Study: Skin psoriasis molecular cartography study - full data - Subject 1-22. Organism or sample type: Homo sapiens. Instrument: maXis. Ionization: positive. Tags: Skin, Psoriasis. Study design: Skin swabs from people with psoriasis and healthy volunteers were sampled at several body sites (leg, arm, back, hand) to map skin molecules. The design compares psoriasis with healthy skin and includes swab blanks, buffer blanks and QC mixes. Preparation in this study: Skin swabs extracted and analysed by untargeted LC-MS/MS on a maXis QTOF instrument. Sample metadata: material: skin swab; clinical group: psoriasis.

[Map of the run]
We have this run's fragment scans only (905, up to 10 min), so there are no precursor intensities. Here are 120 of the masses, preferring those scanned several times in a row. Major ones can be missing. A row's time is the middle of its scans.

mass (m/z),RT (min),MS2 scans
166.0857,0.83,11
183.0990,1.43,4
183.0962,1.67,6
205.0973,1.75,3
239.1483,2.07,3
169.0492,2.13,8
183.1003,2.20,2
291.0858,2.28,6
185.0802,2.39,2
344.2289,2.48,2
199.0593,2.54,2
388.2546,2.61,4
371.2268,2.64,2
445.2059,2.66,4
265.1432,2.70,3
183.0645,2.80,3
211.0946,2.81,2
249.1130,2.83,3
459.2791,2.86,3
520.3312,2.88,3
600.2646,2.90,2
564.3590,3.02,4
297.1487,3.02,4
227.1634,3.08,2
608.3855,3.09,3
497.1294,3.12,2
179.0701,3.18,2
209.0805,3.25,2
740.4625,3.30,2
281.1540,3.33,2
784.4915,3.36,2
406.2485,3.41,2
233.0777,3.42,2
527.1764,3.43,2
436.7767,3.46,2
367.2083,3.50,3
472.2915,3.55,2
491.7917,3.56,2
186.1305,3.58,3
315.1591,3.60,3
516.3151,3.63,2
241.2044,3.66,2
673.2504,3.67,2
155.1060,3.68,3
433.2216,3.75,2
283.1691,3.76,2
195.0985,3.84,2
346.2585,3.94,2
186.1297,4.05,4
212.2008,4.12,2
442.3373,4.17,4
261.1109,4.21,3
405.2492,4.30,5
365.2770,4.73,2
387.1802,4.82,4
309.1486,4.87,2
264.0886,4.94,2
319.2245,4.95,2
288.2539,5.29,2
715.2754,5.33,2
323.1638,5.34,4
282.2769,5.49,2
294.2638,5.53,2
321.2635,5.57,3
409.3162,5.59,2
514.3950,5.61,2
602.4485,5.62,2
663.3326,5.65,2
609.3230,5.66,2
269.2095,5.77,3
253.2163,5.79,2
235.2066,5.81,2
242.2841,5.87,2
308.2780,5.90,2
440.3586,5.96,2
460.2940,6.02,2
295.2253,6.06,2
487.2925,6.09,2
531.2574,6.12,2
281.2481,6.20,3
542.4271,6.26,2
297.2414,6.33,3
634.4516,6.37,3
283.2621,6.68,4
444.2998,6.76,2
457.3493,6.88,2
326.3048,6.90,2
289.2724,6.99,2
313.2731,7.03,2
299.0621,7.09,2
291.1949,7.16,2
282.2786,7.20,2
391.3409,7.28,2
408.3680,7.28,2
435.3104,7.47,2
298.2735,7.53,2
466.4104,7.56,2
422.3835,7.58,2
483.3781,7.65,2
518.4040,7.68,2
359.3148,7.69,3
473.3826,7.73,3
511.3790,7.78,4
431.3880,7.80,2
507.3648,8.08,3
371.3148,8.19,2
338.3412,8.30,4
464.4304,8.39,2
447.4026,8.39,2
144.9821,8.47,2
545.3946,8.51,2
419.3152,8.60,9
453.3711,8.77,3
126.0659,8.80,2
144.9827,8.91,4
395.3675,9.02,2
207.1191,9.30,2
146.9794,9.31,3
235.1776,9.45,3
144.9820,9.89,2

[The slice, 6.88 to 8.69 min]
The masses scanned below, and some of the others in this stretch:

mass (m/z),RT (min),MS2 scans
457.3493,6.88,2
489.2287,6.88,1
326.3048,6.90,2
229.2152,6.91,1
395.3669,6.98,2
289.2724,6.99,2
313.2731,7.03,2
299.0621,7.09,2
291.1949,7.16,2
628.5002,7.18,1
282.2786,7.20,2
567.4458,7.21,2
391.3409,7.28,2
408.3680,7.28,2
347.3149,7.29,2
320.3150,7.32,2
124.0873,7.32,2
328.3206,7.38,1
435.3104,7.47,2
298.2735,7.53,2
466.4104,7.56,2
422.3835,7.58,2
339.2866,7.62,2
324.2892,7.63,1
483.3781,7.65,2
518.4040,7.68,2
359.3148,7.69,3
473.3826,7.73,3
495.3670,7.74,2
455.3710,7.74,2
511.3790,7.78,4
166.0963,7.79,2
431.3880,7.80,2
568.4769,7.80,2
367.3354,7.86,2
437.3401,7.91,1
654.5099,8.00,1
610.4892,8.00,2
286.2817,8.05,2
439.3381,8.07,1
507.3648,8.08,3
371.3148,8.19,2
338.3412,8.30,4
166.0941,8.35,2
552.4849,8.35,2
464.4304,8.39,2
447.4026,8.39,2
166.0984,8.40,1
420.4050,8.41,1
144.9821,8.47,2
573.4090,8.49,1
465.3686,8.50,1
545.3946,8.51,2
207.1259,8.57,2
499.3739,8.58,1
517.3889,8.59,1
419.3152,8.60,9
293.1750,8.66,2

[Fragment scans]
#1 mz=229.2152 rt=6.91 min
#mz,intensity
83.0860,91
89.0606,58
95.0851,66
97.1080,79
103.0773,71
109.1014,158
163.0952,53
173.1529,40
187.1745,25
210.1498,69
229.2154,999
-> Likely formula C14H28O2 ([M+H]+, ion C14H29O2+).
Fragment ions:
- 83.0860 = C6H11+
- 95.0851 = C7H11+
- 109.1014 = C8H13+
- 173.1529 = C10H21O2+ (loss of C4H8)
- 229.2154 = precursor

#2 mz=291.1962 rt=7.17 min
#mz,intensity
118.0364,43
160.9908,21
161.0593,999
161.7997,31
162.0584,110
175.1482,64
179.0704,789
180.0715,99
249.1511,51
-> C18H26O3, seen as [M+H]+; assigned to Octinoxate, CCCCC(CC)COC(=O)C=Cc1ccc(OC)cc1.
Ranked candidates for C18H26O3 [M+H]+:
- Octinoxate, CCCCC(CC)COC(=O)C=Cc1ccc(OC)cc1 (0.99)
- none of these (0.01)
Fragment ions:
- 161.0593 = C10H9O2+
- 175.1482 = C13H19+
- 179.0704 = C10H11O3+

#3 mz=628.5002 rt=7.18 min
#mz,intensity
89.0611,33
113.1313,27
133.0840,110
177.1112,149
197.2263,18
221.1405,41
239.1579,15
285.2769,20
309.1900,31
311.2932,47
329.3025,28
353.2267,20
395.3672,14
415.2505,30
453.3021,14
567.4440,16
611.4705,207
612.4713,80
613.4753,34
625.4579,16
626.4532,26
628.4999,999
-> Ion formula C32H70NO10+; adduct and structure open. Class: Organooxygen compounds.
Fragment ions:
- 113.1313 = C8H17+
- 177.1112 = C8H17O4+
- 197.2263 = C14H29+
- 221.1405 = C13H19NO2+•
- 285.2769 = C18H37O2+
- 309.1900 = C14H29O7+
- 311.2932 = C20H39O2+
- 329.3025 = C20H41O3+
- 415.2505 = C18H39O10+
- 567.4440 = C30H63O9+ (loss of C2H7NO)
- 611.4705 = C32H67O10+ (loss of NH3)
- 628.4999 = precursor

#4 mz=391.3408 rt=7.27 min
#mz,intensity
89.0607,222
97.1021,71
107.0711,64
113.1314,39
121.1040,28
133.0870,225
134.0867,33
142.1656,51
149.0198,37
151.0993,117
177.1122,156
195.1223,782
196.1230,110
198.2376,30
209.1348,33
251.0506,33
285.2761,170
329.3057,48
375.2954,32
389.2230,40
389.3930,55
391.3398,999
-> Likely formula C22H46O5 ([M+H]+, ion C22H47O5+). Class: Organooxygen compounds.
Ranked candidates for C22H46O5 [M+H]+:
- 2-[2-[2-(2-tetradecoxyethoxy)ethoxy]ethoxy]ethanol, CCCCCCCCCCCCCCOCCOCCOCCOCCO (0.48)
- none of these (0.52)
Fragment ions:
- 97.1021 = C7H13+
- 107.0711 = C4H11O3+
- 113.1314 = C8H17+
- 195.1223 = C8H19O5+
- 329.3057 = C20H41O3+ (loss of C2H6O2)
- 391.3398 = precursor

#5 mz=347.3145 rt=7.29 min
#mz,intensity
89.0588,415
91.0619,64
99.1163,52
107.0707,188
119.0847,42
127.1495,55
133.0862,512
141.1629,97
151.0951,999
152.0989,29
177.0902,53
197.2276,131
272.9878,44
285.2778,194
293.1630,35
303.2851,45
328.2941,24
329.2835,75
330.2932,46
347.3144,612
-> Ion formula C20H43O4+; adduct and structure open. Class: Organooxygen compounds.
Fragment ions:
- 99.1163 = C7H15+
- 107.0707 = C4H11O3+
- 119.0847 = C9H11+
- 141.1629 = C10H21+
- 151.0951 = C6H15O4+
- 197.2276 = C14H29+
- 285.2778 = C18H37O2+ (loss of C2H6O2)
- 347.3144 = precursor

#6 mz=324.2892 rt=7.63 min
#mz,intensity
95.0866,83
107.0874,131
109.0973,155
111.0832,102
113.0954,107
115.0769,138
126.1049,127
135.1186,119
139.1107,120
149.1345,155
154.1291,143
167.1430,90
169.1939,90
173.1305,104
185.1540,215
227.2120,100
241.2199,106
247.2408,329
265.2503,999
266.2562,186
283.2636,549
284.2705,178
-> Ion formula C20H38NO2+; adduct and structure open.
Fragment ions:
- 95.0866 = C7H11+
- 113.0954 = C7H13O+
- 139.1107 = C9H15O+
- 167.1430 = C11H19O+
- 169.1939 = C12H25+
- 185.1540 = C11H21O2+
- 247.2408 = C18H31+ (loss of C2H7NO2)
- 265.2503 = C18H33O+ (loss of C2H5NO)
- 283.2636 = C18H35O2+ (loss of C2H3N)

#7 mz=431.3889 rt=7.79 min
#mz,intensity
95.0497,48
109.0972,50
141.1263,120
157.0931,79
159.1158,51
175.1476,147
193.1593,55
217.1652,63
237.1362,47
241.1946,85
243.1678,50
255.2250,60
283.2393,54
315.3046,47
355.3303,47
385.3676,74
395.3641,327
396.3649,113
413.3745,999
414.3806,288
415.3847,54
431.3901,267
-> Ion formula C29H51O2+; adduct and structure open.
Fragment ions:
- 95.0497 = C6H7O+
- 141.1263 = C9H17O+
- 159.1158 = C12H15+
- 175.1476 = C13H19+
- 193.1593 = C13H21O+
- 315.3046 = C23H39+
- 395.3641 = C29H47+ (loss of 2 H2O)
- 413.3745 = C29H49O+ (loss of H2O)
- 431.3901 = precursor

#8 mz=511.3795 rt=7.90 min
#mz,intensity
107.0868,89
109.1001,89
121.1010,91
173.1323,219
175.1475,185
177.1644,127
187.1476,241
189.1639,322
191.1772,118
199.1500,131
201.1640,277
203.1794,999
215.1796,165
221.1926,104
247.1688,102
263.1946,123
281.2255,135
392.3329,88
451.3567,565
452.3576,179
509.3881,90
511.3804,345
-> Ion formula C33H51O4+; adduct and structure open. Class: Prenol lipids.
Fragment ions:
- 109.1001 = C8H13+
- 121.1010 = C9H13+
- 173.1323 = C13H17+
- 175.1475 = C13H19+
- 177.1644 = C13H21+
- 187.1476 = C14H19+
- 189.1639 = C14H21+
- 201.1640 = C15H21+
- 203.1794 = C15H23+
- 215.1796 = C16H23+
- 247.1688 = C16H23O2+
- 281.2255 = C21H29+
- 451.3567 = C31H47O2+ (loss of C2H4O2)
- 511.3804 = precursor

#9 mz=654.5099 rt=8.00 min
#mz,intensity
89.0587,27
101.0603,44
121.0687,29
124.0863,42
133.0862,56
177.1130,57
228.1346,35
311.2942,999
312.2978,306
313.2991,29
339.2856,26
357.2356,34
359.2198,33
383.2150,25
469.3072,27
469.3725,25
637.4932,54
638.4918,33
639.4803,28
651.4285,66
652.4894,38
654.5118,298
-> Tentatively CCCCCCCCCCCCCCCCCC(=O)OCCOCCOCCOCCOCCOCCOCCOCCO or a related isomer (C34H68O10, [M+NH4]+). Class: Fatty Acyls.
Fragment ions:
- 101.0603 = C5H9O2+
- 311.2942 = C20H39O2+
- 654.5118 = precursor

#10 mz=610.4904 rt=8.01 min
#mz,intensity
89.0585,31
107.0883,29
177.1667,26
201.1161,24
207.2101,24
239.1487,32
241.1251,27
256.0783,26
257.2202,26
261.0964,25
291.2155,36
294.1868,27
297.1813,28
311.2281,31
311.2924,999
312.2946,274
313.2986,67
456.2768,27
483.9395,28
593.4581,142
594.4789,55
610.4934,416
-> Likely formula C32H64O9 ([M+NH4]+, ion C32H68NO9+). Class: Fatty Acyls.
Ranked candidates for C32H64O9 [M+NH4]+:
- CCCCCCCCCCCCCCCCCC(=O)OCCOCCOCCOCCOCCOCCOCCO (0.57)
- none of these (0.43)
Fragment ions:
- 311.2924 = C20H39O2+
- 593.4581 = C32H65O9+ (loss of NH3)
- 610.4934 = precursor

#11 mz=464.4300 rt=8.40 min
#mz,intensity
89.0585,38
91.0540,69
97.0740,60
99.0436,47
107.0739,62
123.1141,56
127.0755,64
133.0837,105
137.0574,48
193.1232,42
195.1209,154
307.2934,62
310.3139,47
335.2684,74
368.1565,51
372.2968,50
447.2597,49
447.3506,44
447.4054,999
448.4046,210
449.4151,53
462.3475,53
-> Likely formula C26H54O5 ([M+NH4]+, ion C26H58NO5+). A better scan would help confirm this.
Ranked candidates for C26H54O5 [M+NH4]+:
- 2-[2-[2-(2-octadecoxyethoxy)ethoxy]ethoxy]ethanol, CCCCCCCCCCCCCCCCCCOCCOCCOCCOCCO (0.31)
- none of these (0.69)
Fragment ions:
- 91.0540 = C7H7+
- 99.0436 = C5H7O2+
- 127.0755 = C7H11O2+
- 447.4054 = C26H55O5+ (loss of NH3)

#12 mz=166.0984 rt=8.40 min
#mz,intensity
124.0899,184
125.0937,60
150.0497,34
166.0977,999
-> Ion formula probably C8H12N3O+. A better scan would help confirm this.

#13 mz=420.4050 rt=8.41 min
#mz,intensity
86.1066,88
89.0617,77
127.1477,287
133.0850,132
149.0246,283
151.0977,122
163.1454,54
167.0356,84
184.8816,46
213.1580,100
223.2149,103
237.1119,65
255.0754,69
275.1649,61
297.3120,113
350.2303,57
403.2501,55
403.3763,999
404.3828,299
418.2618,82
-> Ion formula probably C24H54NO4+.
Ranked candidates for C24H50O4 [M+NH4]+:
- 2-[2-(2-octadecoxyethoxy)ethoxy]ethanol, CCCCCCCCCCCCCCCCCCOCCOCCOCCO (0.24)
- none of these (0.76)
Fragment ions:
- 127.1477 = C9H19+
- 403.3763 = C24H51O4+ (loss of NH3)

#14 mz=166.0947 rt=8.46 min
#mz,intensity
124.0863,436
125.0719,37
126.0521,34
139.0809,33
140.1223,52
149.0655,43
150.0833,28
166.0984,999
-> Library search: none. Tentative formulas, best first: C6H13N3NaO+ 0.17.

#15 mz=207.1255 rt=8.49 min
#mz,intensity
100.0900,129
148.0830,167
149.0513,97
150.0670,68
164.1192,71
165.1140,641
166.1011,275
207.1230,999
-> Ion formula C10H15N4O+; adduct and structure open. A better scan would help confirm this.
Fragment ions:
- 150.0670 = C7H8N3O+ (loss of C3H7N)
- 164.1192 = C9H14N3+ (loss of HNCO)
- 165.1140 = C8H13N4+ (loss of C2H2O)
- 207.1230 = precursor

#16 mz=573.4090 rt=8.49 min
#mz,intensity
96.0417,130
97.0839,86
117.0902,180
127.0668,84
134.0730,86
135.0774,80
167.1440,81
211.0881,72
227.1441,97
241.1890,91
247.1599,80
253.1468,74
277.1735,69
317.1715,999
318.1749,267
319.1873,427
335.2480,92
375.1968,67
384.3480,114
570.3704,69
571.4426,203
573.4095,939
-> Likely formula C33H58O6 ([M+Na]+, ion C33H58NaO6+). A better scan would help confirm this.
Fragment ions:
- 117.0902 = C6H13O2+
- 135.0774 = C7H12NaO+
- 167.1440 = C11H19O+
- 227.1441 = C16H19O+
- 317.1715 = C17H26NaO4+
- 319.1873 = C17H28NaO4+
- 573.4095 = precursor

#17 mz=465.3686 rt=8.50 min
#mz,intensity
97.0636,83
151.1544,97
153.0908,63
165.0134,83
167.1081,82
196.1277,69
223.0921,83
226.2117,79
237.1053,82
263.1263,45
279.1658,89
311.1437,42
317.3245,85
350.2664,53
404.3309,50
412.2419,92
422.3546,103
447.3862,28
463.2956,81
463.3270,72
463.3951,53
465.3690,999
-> Ion formula probably C30H50NaO2+. Another ion of the same compound would help confirm this.

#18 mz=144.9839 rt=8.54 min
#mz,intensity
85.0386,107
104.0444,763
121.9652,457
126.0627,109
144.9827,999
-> Ion formula probably C5H2N2NaS+. A better scan would help confirm this. Some main peaks are unassigned, so the spectrum may be mixed.

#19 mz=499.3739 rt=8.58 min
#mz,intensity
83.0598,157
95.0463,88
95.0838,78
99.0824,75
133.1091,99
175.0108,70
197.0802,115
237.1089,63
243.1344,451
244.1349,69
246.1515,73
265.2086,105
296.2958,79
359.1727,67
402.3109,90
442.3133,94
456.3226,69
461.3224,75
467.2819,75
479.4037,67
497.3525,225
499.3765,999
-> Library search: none. No formula scored well. Mass differences fit C8H13NO5 to 296.2958. Small ions: 83.0598 C4H7N2+.

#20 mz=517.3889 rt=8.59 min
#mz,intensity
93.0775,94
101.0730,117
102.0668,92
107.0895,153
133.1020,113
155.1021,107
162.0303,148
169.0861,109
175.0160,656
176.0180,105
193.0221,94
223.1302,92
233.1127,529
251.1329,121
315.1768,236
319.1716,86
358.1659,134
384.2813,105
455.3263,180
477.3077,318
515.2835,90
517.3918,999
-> Ion formula probably C32H53O5+. A better scan would help confirm this. Some main peaks are unassigned, so the spectrum may be mixed.

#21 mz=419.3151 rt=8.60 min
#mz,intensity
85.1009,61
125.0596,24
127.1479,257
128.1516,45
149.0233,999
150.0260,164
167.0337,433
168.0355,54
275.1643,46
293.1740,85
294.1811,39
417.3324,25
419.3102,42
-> Likely formula C26H42O4 ([M+H]+, ion C26H43O4+). Class: Benzene and substituted derivatives.
Ranked candidates for C26H42O4 [M+H]+:
- bis(4,6-dimethylheptan-2-yl) benzene-1,2-dicarboxylate, CC(C)CC(C)CC(C)OC(=O)c1ccccc1C(=O)OC(C)CC(C)CC(C)C (0.34)
- Di(2,6-dimethyl-4-heptyl) phthalate, CC(C)CC(CC(C)C)OC(=O)c1ccccc1C(=O)OC(CC(C)C)CC(C)C (0.07)
- Dinonyl phthalate, CCCCCCCCCOC(=O)c1ccccc1C(=O)OCCCCCCCCC (0.05)
- none of these (0.54)
Fragment ions:
- 85.1009 = C6H13+
- 127.1479 = C9H19+
- 149.0233 = C8H5O3+
- 167.0337 = C8H7O4+
- 275.1643 = C17H23O3+
- 293.1740 = C17H25O4+
- 419.3102 = precursor

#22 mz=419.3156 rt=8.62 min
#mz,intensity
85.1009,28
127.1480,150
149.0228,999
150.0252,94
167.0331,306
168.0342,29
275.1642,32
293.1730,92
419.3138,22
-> Likely formula C26H42O4 ([M+H]+, ion C26H43O4+). Class: Benzene and substituted derivatives.
Ranked candidates for C26H42O4 [M+H]+:
- bis(4,6-dimethylheptan-2-yl) benzene-1,2-dicarboxylate, CC(C)CC(C)CC(C)OC(=O)c1ccccc1C(=O)OC(C)CC(C)CC(C)C (0.32)
- Diisononyl phthalate, CC(C)CCCCCCOC(=O)c1ccccc1C(=O)OCCCCCCC(C)C (0.15)
- Di(2,6-dimethyl-4-heptyl) phthalate, CC(C)CC(CC(C)C)OC(=O)c1ccccc1C(=O)OC(CC(C)C)CC(C)C (0.06)
- Bis(3,5,5-trimethylhexyl) phthalate, CC(CCOC(=O)c1ccccc1C(=O)OCCC(C)CC(C)(C)C)CC(C)(C)C (0.04)
- none of these (0.43)
Fragment ions:
- 127.1480 = C9H19+
- 149.0228 = C8H5O3+
- 167.0331 = C8H7O4+
- 293.1730 = C17H25O4+
- 419.3138 = precursor

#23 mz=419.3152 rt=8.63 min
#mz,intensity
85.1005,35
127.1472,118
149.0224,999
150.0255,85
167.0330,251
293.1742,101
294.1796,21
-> Likely Diisononyl phthalate, CC(C)CCCCCCOC(=O)c1ccccc1C(=O)OCCCCCCC(C)C or a close isomer (C26H42O4, [M+H]+).
Fragment ions:
- 127.1472 = C9H19+
- 149.0224 = C8H5O3+
- 167.0330 = C8H7O4+
- 293.1742 = C17H25O4+

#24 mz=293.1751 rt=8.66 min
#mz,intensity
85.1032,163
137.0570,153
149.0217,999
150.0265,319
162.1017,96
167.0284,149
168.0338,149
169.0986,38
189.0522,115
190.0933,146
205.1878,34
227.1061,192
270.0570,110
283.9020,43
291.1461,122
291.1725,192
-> Ion formula probably C17H25O4+. Some main peaks are unassigned, so the spectrum may be mixed.

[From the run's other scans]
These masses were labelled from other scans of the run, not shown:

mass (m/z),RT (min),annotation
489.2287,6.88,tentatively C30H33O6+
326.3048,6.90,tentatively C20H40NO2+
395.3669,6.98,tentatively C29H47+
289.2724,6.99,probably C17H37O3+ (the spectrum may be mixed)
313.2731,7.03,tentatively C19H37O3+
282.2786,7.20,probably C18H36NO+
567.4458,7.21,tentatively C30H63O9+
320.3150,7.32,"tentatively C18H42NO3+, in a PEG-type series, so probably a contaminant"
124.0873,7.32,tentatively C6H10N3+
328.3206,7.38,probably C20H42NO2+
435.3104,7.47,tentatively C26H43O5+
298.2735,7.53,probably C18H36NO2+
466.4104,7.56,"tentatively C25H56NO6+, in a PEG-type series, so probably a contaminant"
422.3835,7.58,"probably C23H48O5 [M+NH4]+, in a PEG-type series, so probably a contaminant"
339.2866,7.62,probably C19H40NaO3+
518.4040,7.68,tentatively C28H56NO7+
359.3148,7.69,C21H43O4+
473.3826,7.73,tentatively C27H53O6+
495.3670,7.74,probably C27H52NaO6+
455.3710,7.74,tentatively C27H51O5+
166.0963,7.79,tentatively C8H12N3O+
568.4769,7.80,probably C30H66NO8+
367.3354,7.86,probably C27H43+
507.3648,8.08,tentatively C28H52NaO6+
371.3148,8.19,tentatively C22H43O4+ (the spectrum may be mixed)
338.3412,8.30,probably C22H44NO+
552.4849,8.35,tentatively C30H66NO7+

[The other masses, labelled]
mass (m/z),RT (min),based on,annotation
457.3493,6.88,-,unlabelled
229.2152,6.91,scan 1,probably C14H28O2 [M+H]+
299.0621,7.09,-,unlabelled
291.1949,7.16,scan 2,"Octinoxate, C18H26O3 [M+H]+, usually a lab contaminant"
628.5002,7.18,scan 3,C32H70NO10+
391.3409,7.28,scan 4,probably C22H46O5 [M+H]+
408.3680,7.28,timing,probably [M+NH4]+ of the molecule that gives 391.3409 (C22H46O5)
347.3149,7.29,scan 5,C20H43O4+
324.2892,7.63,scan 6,C20H38NO2+
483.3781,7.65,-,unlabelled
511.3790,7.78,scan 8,C33H51O4+
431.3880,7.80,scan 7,C29H51O2+
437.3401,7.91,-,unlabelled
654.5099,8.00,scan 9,"tentatively CCCCCCCCCCCCCCCCCC(=O)OCCOCCOCCOCCOCCOCCOCCOCCO or an isomer, C34H68O10 [M+NH4]+, usually a lab contaminant"
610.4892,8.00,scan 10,probably C32H64O9 [M+NH4]+
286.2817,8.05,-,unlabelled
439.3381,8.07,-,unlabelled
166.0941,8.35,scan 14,unlabelled
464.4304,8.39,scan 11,probably C26H54O5 [M+NH4]+
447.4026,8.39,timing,probably [M+H]+ of the molecule that gives 464.4304 (C26H54O5)
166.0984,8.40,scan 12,tentatively C8H12N3O+
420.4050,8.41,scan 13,tentatively C24H54NO4+
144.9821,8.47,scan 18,tentatively C5H2N2NaS+ (the spectrum may be mixed)
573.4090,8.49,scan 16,probably C33H58O6 [M+Na]+
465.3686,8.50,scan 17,tentatively C30H50NaO2+
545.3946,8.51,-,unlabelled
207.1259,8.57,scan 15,probably C10H15N4O+
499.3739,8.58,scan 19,unlabelled
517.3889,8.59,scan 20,tentatively C32H53O5+ (the spectrum may be mixed)
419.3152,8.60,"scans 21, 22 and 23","likely Diisononyl phthalate or an isomer, C26H42O4 [M+H]+, usually a lab contaminant"
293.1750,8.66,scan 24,tentatively C17H25O4+ (the spectrum may be mixed)

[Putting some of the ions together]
- At 7.28 min, 2 masses probably come from one molecule, C22H46O5: 391.3409 [M+H]+ and 408.3680 [M+NH4]+.
- At 8.39 min, 2 masses probably come from one molecule, C26H54O5: 464.4304 [M+NH4]+ and 447.4026 [M+H]+.